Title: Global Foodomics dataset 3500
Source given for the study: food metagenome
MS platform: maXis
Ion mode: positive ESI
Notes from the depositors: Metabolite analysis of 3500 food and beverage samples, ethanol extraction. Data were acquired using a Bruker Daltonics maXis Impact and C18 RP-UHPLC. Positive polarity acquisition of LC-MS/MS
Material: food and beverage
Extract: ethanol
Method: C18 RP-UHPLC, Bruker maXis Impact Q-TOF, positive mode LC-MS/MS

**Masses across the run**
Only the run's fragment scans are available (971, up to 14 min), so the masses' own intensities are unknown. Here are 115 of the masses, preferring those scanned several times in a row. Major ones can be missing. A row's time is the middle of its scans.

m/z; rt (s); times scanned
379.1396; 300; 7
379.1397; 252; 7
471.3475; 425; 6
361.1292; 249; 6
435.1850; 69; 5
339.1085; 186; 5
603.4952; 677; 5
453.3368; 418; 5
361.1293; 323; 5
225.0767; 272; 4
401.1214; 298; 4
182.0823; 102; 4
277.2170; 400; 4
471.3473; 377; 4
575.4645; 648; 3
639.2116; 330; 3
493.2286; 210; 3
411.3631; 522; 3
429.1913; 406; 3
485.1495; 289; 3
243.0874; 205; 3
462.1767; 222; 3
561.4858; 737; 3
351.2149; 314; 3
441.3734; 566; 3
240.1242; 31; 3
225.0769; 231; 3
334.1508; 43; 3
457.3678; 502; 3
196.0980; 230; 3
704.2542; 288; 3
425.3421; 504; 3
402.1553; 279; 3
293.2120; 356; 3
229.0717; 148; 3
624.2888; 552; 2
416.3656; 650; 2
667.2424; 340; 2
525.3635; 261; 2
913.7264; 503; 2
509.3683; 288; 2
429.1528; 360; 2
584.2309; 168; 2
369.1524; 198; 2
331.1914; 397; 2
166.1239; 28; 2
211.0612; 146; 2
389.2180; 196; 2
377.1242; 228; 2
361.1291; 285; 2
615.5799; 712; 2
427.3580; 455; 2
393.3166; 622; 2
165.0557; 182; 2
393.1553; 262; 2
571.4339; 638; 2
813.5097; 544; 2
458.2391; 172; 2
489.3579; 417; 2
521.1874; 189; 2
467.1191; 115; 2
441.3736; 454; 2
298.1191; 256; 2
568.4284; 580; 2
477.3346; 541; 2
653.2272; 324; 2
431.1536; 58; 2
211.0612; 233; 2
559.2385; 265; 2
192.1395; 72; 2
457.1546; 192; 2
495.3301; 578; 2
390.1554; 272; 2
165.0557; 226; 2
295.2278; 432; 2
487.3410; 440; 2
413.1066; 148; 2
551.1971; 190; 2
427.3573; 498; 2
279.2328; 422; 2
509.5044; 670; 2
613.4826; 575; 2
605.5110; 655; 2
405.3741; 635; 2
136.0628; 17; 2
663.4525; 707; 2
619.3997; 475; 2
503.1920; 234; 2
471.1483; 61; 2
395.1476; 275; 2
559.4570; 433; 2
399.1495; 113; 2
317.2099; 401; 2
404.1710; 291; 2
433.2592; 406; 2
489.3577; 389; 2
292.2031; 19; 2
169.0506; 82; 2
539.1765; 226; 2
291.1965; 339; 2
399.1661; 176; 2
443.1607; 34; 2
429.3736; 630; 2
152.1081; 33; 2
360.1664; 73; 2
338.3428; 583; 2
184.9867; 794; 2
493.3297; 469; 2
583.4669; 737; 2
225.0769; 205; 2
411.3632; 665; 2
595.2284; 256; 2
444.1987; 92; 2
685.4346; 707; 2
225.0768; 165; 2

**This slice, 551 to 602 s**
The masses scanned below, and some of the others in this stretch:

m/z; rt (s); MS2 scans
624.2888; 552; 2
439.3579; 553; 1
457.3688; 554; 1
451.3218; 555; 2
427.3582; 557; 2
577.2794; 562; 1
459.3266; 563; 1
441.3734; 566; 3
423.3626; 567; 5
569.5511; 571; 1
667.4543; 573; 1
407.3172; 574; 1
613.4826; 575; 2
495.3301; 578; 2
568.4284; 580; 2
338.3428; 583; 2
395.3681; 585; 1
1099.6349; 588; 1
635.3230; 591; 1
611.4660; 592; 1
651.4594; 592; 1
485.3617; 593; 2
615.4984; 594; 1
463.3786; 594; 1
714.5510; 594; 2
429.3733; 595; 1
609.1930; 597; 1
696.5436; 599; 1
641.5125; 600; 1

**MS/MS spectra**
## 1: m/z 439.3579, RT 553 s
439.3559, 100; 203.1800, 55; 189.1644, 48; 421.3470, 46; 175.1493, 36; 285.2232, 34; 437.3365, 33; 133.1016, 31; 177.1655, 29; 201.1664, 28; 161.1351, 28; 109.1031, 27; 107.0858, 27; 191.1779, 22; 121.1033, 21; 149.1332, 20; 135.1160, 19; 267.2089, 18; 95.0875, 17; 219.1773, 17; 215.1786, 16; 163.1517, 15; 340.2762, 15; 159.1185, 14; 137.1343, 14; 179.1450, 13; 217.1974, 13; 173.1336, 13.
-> Ranked ion formulas (unconfirmed): C30H47O2+, score 0.95. Assuming C30H47O2+: fragment formulas: 421.3470 C30H45O+, 285.2232 C20H29O+, 217.1974 C16H25+, 203.1800 C15H23+, 189.1644 C14H21+, 179.1450 C12H19O+, 177.1655 C13H21+, 175.1493 C13H19+, 173.1336 C13H17+, 159.1185 C12H15+, 149.1332 C11H17+, 137.1343 C10H17+, 133.1016 C10H13+, 107.0858 C8H11+.

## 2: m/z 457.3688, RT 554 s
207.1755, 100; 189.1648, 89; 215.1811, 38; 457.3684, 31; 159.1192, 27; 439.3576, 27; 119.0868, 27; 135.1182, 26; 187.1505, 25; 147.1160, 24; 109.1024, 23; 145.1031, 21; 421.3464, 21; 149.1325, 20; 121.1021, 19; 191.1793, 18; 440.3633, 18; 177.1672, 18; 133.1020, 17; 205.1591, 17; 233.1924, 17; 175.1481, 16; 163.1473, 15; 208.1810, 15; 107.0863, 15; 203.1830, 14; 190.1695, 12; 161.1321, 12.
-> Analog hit: Protopanaxatriol | CC(C)=CCCC(C)(O)C1CCC2(C)C1C(O)CC1C3(C)CCC(O)C(C)(C)C3C(O)CC12C | [M+H-H2O]+ | delta -2.0157 | -H2. Ion formula C30H49O3+. The link is tentative.
Peaks:
  457.3684 = precursor
  439.3576 = C30H47O2+ loss of H2O
  215.1811 = C16H23+
  207.1755 = C14H23O+
  205.1591 = C14H21O+
  189.1648 = C14H21+
  149.1325 = C11H17+
  145.1031 = C11H13+
  135.1182 = C10H15+
  133.1020 = C10H13+
  121.1021 = C9H13+
  119.0868 = C9H11+
  109.1024 = C8H13+
  107.0863 = C8H11+

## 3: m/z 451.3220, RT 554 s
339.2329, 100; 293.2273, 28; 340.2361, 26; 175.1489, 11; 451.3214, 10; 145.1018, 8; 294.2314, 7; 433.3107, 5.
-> Best ion formula, uncertain: C30H43O3+. Confidence 0.70.
Peaks:
  451.3214 = precursor
  433.3107 = C30H41O2+ loss of H2O
  339.2329 = C23H31O2+ loss of C7H12O
  293.2273 = C22H29+ loss of C8H14O3
  175.1489 = C13H19+
  145.1018 = C11H13+

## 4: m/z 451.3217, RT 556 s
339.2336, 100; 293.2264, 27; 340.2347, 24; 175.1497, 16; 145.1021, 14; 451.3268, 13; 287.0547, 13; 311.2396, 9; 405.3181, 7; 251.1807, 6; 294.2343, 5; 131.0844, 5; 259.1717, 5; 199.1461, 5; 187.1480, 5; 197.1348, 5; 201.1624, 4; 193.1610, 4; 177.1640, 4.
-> Best ion formula, uncertain: C30H43O3+. Confidence 0.70.
Peaks:
  451.3268 = precursor
  405.3181 = C29H41O+ loss of CH2O2
  339.2336 = C23H31O2+ loss of C7H12O
  311.2396 = C22H31O+ loss of C8H12O2
  259.1717 = C17H23O2+ loss of C13H20O
  251.1807 = C19H23+
  197.1348 = C15H17+
  177.1640 = C13H21+
  175.1497 = C13H19+
  145.1021 = C11H13+

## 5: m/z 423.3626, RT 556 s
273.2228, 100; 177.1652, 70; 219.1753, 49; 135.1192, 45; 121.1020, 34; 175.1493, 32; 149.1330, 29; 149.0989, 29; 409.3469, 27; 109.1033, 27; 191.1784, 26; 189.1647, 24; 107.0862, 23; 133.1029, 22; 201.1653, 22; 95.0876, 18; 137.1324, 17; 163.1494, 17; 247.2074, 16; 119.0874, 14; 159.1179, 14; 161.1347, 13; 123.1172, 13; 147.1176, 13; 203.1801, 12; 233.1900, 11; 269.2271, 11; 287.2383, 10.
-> Best ion formula, uncertain: C30H47O+. Confidence 0.75.
Peaks:
  287.2383 = C20H31O+ loss of C10H16
  273.2228 = C19H29O+ loss of C11H18
  269.2271 = C20H29+ loss of C10H18O
  247.2074 = C17H27O+ loss of C13H20
  219.1753 = C15H23O+
  203.1801 = C15H23+
  201.1653 = C15H21+
  189.1647 = C14H21+
  177.1652 = C13H21+
  175.1493 = C13H19+
  163.1494 = C12H19+
  159.1179 = C12H15+
  149.1330 = C11H17+
  147.1176 = C11H15+
  137.1324 = C10H17+
  133.1029 = C10H13+
  123.1172 = C9H15+
  121.1020 = C9H13+
  107.0862 = C8H11+

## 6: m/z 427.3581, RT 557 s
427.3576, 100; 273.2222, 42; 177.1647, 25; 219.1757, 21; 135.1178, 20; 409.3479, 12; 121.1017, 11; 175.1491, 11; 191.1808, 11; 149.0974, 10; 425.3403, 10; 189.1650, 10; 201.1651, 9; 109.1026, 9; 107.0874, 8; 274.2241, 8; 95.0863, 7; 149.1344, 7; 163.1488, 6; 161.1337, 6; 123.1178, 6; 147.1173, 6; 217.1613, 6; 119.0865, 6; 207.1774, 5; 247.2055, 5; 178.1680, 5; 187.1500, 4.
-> C29H47O2+; most likely C29H46O2 as [M+H]+. No structure assigned. Confidence 0.97. Class: Prenol lipids.
Peaks:
  427.3576 = precursor
  409.3479 = C29H45O+ loss of H2O
  273.2222 = C19H29O+ loss of C10H18O
  219.1757 = C15H23O+
  217.1613 = C15H21O+
  201.1651 = C15H21+
  191.1808 = C14H23+
  189.1650 = C14H21+
  187.1500 = C14H19+
  177.1647 = C13H21+
  175.1491 = C13H19+
  163.1488 = C12H19+
  161.1337 = C12H17+
  149.1344 = C11H17+
  149.0974 = C10H13O+
  147.1173 = C11H15+
  135.1178 = C10H15+
  123.1178 = C9H15+
  121.1017 = C9H13+
  119.0865 = C9H11+
  109.1026 = C8H13+
  95.0863 = C7H11+

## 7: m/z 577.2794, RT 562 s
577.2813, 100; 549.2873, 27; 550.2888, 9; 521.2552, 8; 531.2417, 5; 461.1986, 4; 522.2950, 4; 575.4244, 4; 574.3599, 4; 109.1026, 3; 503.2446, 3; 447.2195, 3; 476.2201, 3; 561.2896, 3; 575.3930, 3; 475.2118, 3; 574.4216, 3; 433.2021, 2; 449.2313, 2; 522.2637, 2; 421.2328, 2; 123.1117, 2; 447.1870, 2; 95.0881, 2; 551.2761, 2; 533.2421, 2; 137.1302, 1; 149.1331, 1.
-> Mass differences fit CO to 549.2873, C2H6O to 531.2417. Low-mass fragments fit 149.1331 C11H17+, 109.1026 C8H13+.

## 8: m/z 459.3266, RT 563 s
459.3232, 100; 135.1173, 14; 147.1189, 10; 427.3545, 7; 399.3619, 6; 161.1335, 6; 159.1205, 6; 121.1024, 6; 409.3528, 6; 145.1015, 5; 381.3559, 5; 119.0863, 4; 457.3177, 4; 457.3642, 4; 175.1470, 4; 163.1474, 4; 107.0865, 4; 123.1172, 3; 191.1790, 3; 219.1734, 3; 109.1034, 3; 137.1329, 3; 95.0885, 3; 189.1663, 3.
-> Low-mass fragments fit 161.1335 C12H17+, 145.1015 C11H13+, 137.1329 C10H17+, 135.1173 C10H15+, 123.1172 C9H15+, 121.1024 C9H13+, 119.0863 C9H11+, 107.0865 C8H11+.

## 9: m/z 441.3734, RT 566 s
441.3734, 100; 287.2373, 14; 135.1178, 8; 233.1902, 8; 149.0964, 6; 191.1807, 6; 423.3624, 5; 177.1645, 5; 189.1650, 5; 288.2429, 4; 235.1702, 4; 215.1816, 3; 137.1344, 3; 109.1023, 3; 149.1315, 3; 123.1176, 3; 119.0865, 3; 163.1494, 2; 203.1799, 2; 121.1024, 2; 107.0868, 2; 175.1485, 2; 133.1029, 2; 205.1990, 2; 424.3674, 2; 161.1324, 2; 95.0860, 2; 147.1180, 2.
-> [M+H]+ of C30H48O2, probably 11-oxo-alpha-amyrin, CC1CCC2(C)CCC3(C)C(=CC(=O)C4C5(C)CCC(O)C(C)(C)C5CCC43C)C2C1C. Confidence 0.73. Class: Prenol lipids.
Chance of each structure for C30H48O2 [M+H]+:
  11-oxo-alpha-amyrin, CC1CCC2(C)CCC3(C)C(=CC(=O)C4C5(C)CCC(O)C(C)(C)C5CCC43C)C2C1C 0.73
  11-oxo-beta-amyrin, CC1(C)CCC2(C)CCC3(C)C(=CC(=O)C4C5(C)CCC(O)C(C)(C)C5CCC43C)C2C1 0.16
  other 0.11
Peaks:
  441.3734 = precursor
  287.2373 = C20H31O+ loss of C10H18O
  235.1702 = C15H23O2+
  215.1816 = C16H23+
  203.1799 = C15H23+
  191.1807 = C14H23+
  189.1650 = C14H21+
  177.1645 = C13H21+
  175.1485 = C13H19+
  163.1494 = C12H19+
  149.0964 = C10H13O+
  147.1180 = C11H15+
  135.1178 = C10H15+
  133.1029 = C10H13+
  123.1176 = C9H15+
  121.1024 = C9H13+
  119.0865 = C9H11+
  109.1023 = C8H13+
  107.0868 = C8H11+
  95.0860 = C7H11+

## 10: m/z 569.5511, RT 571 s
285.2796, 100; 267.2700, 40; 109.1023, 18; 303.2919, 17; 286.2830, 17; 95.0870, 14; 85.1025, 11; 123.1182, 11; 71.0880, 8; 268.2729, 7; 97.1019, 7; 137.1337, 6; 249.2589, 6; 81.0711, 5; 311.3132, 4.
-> Ion formula C36H73O4+; adduct and structure open. Confidence 1.00.
Peaks:
  303.2919 = C18H39O3+
  285.2796 = C18H37O2+
  267.2700 = C18H35O+
  249.2589 = C18H33+
  137.1337 = C10H17+
  123.1182 = C9H15+
  109.1023 = C8H13+
  97.1019 = C7H13+
  95.0870 = C7H11+
  85.1025 = C6H13+
  81.0711 = C6H9+

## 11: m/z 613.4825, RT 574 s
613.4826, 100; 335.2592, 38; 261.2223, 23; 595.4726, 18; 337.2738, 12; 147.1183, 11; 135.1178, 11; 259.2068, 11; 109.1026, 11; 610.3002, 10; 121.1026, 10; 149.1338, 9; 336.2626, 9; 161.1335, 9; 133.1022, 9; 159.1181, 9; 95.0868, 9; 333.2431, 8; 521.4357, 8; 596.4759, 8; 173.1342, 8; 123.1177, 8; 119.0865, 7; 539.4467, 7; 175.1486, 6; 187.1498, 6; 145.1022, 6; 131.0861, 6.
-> Ranked ion formulas (unconfirmed): C34H65N2O7+, score 0.50; C37H66NaO5+, score 0.47. Mass differences fit H2O to 595.4726. Low-mass fragments fit 173.1342 C13H17+, 161.1335 C12H17+, 159.1181 C12H15+, 149.1338 C11H17+, 147.1183 C11H15+, 145.1022 C11H13+, 135.1178 C10H15+, 133.1022 C10H13+, 131.0861 C10H11+, 123.1177 C9H15+, 121.1026 C9H13+, 119.0865 C9H11+, 109.1026 C8H13+, 95.0868 C7H11+.

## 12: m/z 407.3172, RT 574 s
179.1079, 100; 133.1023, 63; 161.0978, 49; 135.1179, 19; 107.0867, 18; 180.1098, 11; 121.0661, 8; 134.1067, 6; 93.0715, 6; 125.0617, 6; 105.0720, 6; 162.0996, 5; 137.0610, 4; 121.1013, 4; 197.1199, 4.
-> C25H43O4+; most likely C25H42O4 as [M+H]+. No structure assigned. Confidence 0.91.
Chance of each structure for C25H42O4 [M+H]+:
  CCCCCCCCCCCCCC(=O)OC1CC(C)(C)C2=CC(=O)OC2(C)C1 (in silico) 0.21
  other 0.79
Peaks:
  179.1079 = C11H15O2+
  161.0978 = C11H13O+
  137.0610 = C8H9O2+
  135.1179 = C10H15+
  133.1023 = C10H13+
  121.1013 = C9H13+
  121.0661 = C8H9O+
  107.0867 = C8H11+
  93.0715 = C7H9+

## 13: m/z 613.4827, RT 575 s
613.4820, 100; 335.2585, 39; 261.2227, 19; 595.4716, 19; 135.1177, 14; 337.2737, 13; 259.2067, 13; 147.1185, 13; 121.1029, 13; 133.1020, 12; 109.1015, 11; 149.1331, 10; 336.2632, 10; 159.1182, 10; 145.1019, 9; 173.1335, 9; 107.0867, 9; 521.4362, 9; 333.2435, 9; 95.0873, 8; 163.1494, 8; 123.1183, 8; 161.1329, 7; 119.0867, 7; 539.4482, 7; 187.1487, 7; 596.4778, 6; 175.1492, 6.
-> Ranked ion formulas (unconfirmed): C34H65N2O7+, score 0.28. Low-mass fragments fit 173.1335 C13H17+, 163.1494 C12H19+, 161.1329 C12H17+, 159.1182 C12H15+, 149.1331 C11H17+, 147.1185 C11H15+, 145.1019 C11H13+, 135.1177 C10H15+, 133.1020 C10H13+, 123.1183 C9H15+, 119.0867 C9H11+, 109.1015 C8H13+, 107.0867 C8H11+.

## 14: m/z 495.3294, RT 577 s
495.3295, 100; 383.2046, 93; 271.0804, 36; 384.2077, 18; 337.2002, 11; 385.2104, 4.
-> C26H48NaO7+; most likely C26H48O7 as [M+Na]+. No structure assigned. Confidence 0.97.
Peaks:
  383.2046 = C18H32NaO7+ loss of C8H16
  337.2002 = C17H30NaO5+ loss of C9H18O2
  271.0804 = C10H16NaO7+

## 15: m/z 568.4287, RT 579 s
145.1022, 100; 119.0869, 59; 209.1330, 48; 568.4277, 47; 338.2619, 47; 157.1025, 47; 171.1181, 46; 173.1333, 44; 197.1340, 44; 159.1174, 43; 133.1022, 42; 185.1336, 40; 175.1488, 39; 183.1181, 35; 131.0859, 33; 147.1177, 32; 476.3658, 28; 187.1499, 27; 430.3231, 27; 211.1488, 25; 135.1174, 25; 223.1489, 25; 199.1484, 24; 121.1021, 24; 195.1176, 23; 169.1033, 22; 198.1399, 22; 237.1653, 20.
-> Ranked ion formulas (unconfirmed): C36H59NO2P+, score 0.12. Low-mass fragments fit 173.1333 C13H17+, 171.1181 C13H15+, 159.1174 C12H15+, 157.1025 C12H13+, 147.1177 C11H15+, 145.1022 C11H13+, 135.1174 C10H15+, 133.1022 C10H13+, 131.0859 C10H11+, 121.1021 C9H13+, 119.0869 C9H11+.

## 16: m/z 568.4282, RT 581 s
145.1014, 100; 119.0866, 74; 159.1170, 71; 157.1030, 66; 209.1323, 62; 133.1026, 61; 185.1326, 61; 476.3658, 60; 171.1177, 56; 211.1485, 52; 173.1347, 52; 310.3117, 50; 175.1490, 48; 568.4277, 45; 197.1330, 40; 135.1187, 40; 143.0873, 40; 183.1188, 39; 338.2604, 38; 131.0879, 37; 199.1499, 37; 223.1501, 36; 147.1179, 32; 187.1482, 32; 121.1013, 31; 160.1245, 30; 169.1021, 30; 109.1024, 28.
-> Low-mass fragments fit 171.1177 C13H15+, 169.1021 C13H13+, 157.1030 C12H13+, 147.1179 C11H15+, 145.1014 C11H13+, 143.0873 C11H11+, 133.1026 C10H13+, 121.1013 C9H13+, 119.0866 C9H11+, 109.1024 C8H13+.

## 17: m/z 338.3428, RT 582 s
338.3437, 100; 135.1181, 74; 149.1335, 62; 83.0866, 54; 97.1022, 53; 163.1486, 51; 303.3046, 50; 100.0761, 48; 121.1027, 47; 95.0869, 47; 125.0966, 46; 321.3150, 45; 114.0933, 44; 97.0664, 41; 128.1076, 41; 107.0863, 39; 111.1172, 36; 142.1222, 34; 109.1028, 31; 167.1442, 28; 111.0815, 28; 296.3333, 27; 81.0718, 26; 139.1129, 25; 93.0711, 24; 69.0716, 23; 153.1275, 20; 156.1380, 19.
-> C22H44NO+; most likely C22H43NO as [M+H]+. No structure assigned. Confidence 0.96. Class: Fatty Acyls.
Peaks:
  338.3437 = precursor
  296.3333 = C20H42N+ loss of C2H2O
  167.1442 = C11H19O+ loss of C11H25N
  163.1486 = C12H19+
  153.1275 = C10H17O+ loss of C12H27N
  149.1335 = C11H17+
  139.1129 = C9H15O+ loss of C13H29N
  135.1181 = C10H15+
  128.1076 = C7H14NO+
  125.0966 = C8H13O+
  121.1027 = C9H13+
  111.1172 = C8H15+
  111.0815 = C7H11O+
  109.1028 = C8H13+
  107.0863 = C8H11+
  100.0761 = C5H10NO+
  97.1022 = C7H13+
  95.0869 = C7H11+
  93.0711 = C7H9+
  83.0866 = C6H11+

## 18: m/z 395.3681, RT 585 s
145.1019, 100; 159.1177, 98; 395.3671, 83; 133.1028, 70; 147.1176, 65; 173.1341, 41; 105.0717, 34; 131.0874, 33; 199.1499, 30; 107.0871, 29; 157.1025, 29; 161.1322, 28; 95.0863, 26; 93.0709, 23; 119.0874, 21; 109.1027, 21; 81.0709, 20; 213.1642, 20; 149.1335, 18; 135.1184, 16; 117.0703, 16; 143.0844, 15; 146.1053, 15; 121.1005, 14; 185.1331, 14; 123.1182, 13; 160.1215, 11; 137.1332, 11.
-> Ranked ion formulas (unconfirmed): C29H47+, score 0.76. Assuming C29H47+: assigned ions: 213.1642 C16H21+, 199.1499 C15H19+, 185.1331 C14H17+, 173.1341 C13H17+, 159.1177 C12H15+, 157.1025 C12H13+, 149.1335 C11H17+, 147.1176 C11H15+, 145.1019 C11H13+, 137.1332 C10H17+, 135.1184 C10H15+, 133.1028 C10H13+, 123.1182 C9H15+, 117.0703 C9H9+, 109.1027 C8H13+, 107.0871 C8H11+, 95.0863 C7H11+, 93.0709 C7H9+, 81.0709 C6H9+.

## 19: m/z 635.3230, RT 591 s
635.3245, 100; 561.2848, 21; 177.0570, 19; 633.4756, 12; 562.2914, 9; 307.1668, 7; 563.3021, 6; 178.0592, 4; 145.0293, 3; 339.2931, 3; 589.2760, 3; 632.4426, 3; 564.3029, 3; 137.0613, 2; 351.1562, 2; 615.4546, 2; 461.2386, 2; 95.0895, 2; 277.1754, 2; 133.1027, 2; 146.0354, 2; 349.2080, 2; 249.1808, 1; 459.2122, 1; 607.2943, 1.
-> Low-mass fragments fit 137.0613 C8H9O2+, 133.1027 C10H13+.

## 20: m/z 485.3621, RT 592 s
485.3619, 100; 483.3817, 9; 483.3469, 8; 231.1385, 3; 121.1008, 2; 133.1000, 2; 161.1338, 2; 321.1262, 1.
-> Best ion formula, uncertain: C29H50NaO4+. Another ion of the same compound would help confirm this.

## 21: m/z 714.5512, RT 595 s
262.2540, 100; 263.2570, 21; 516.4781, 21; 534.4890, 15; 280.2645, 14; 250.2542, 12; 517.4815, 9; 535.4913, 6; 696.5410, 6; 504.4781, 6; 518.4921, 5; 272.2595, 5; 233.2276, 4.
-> A weak lead: HexCer 34:2;O3, C40H75NO9, [M+H]+. Confidence 0.53.
Peaks:
  534.4890 = C34H64NO3+ loss of C6H12O6
  504.4781 = C33H62NO2+
  280.2645 = C18H34NO+
  272.2595 = C16H34NO2+
  262.2540 = C18H32N+
  250.2542 = C17H32N+
  233.2276 = C17H29+

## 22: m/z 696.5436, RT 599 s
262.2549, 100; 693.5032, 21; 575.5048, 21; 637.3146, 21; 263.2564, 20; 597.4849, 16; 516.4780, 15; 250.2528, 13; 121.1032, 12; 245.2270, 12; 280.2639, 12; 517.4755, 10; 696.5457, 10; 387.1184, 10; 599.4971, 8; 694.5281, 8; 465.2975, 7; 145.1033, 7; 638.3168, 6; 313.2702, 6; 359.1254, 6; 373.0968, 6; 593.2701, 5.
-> Ion formula C40H74NO8+; adduct and structure open. Confidence 0.99. Class: Sphingolipids.
Peaks:
  696.5457 = precursor
  575.5048 = C37H67O4+ loss of C3H7NO4
  280.2639 = C18H34NO+
  262.2549 = C18H32N+
  245.2270 = C18H29+

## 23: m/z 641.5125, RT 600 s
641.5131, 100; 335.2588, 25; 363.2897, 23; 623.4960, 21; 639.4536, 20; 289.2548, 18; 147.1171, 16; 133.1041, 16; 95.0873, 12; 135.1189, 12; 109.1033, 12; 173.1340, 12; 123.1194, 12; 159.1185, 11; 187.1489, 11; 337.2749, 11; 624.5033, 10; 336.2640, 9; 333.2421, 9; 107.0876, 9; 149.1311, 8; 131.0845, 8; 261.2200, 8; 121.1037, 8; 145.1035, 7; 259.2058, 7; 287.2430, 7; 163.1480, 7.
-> Low-mass fragments fit 173.1340 C13H17+, 159.1185 C12H15+, 147.1171 C11H15+.

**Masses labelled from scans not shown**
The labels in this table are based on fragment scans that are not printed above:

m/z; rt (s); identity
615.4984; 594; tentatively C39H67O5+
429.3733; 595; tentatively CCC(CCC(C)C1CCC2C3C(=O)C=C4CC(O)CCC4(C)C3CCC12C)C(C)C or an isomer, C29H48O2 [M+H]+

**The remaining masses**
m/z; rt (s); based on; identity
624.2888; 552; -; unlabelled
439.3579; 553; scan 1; unlabelled
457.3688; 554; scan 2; C30H49O3+
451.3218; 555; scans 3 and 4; tentatively C30H43O3+
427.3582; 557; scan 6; probably C29H46O2 [M+H]+
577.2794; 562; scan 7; unlabelled
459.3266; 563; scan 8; unlabelled
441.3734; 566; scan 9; likely 11-oxo-alpha-amyrin, C30H48O2 [M+H]+
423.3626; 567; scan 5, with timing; probably [M+H-H2O]+ of the molecule that gives 441.3734 (likely 11-oxo-alpha-amyrin)
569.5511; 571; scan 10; C36H73O4+
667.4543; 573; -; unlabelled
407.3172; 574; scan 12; probably C25H42O4 [M+H]+
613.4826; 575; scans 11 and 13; unlabelled
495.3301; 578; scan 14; probably C26H48O7 [M+Na]+
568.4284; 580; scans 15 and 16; unlabelled
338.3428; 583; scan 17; probably C22H43NO [M+H]+
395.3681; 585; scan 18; unlabelled
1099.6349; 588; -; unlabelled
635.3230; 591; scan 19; unlabelled
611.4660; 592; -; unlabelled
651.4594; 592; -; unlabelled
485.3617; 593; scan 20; tentatively C29H50NaO4+
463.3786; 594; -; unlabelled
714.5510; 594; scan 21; tentatively HexCer 34:2;O3, C40H75NO9 [M+H]+
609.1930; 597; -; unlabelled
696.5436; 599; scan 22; C40H74NO8+
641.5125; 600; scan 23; unlabelled

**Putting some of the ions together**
- At 566 s, 2 masses probably come from one molecule, likely 11-oxo-alpha-amyrin (C30H48O2): 441.3734 [M+H]+ and 423.3626 [M+H-H2O]+.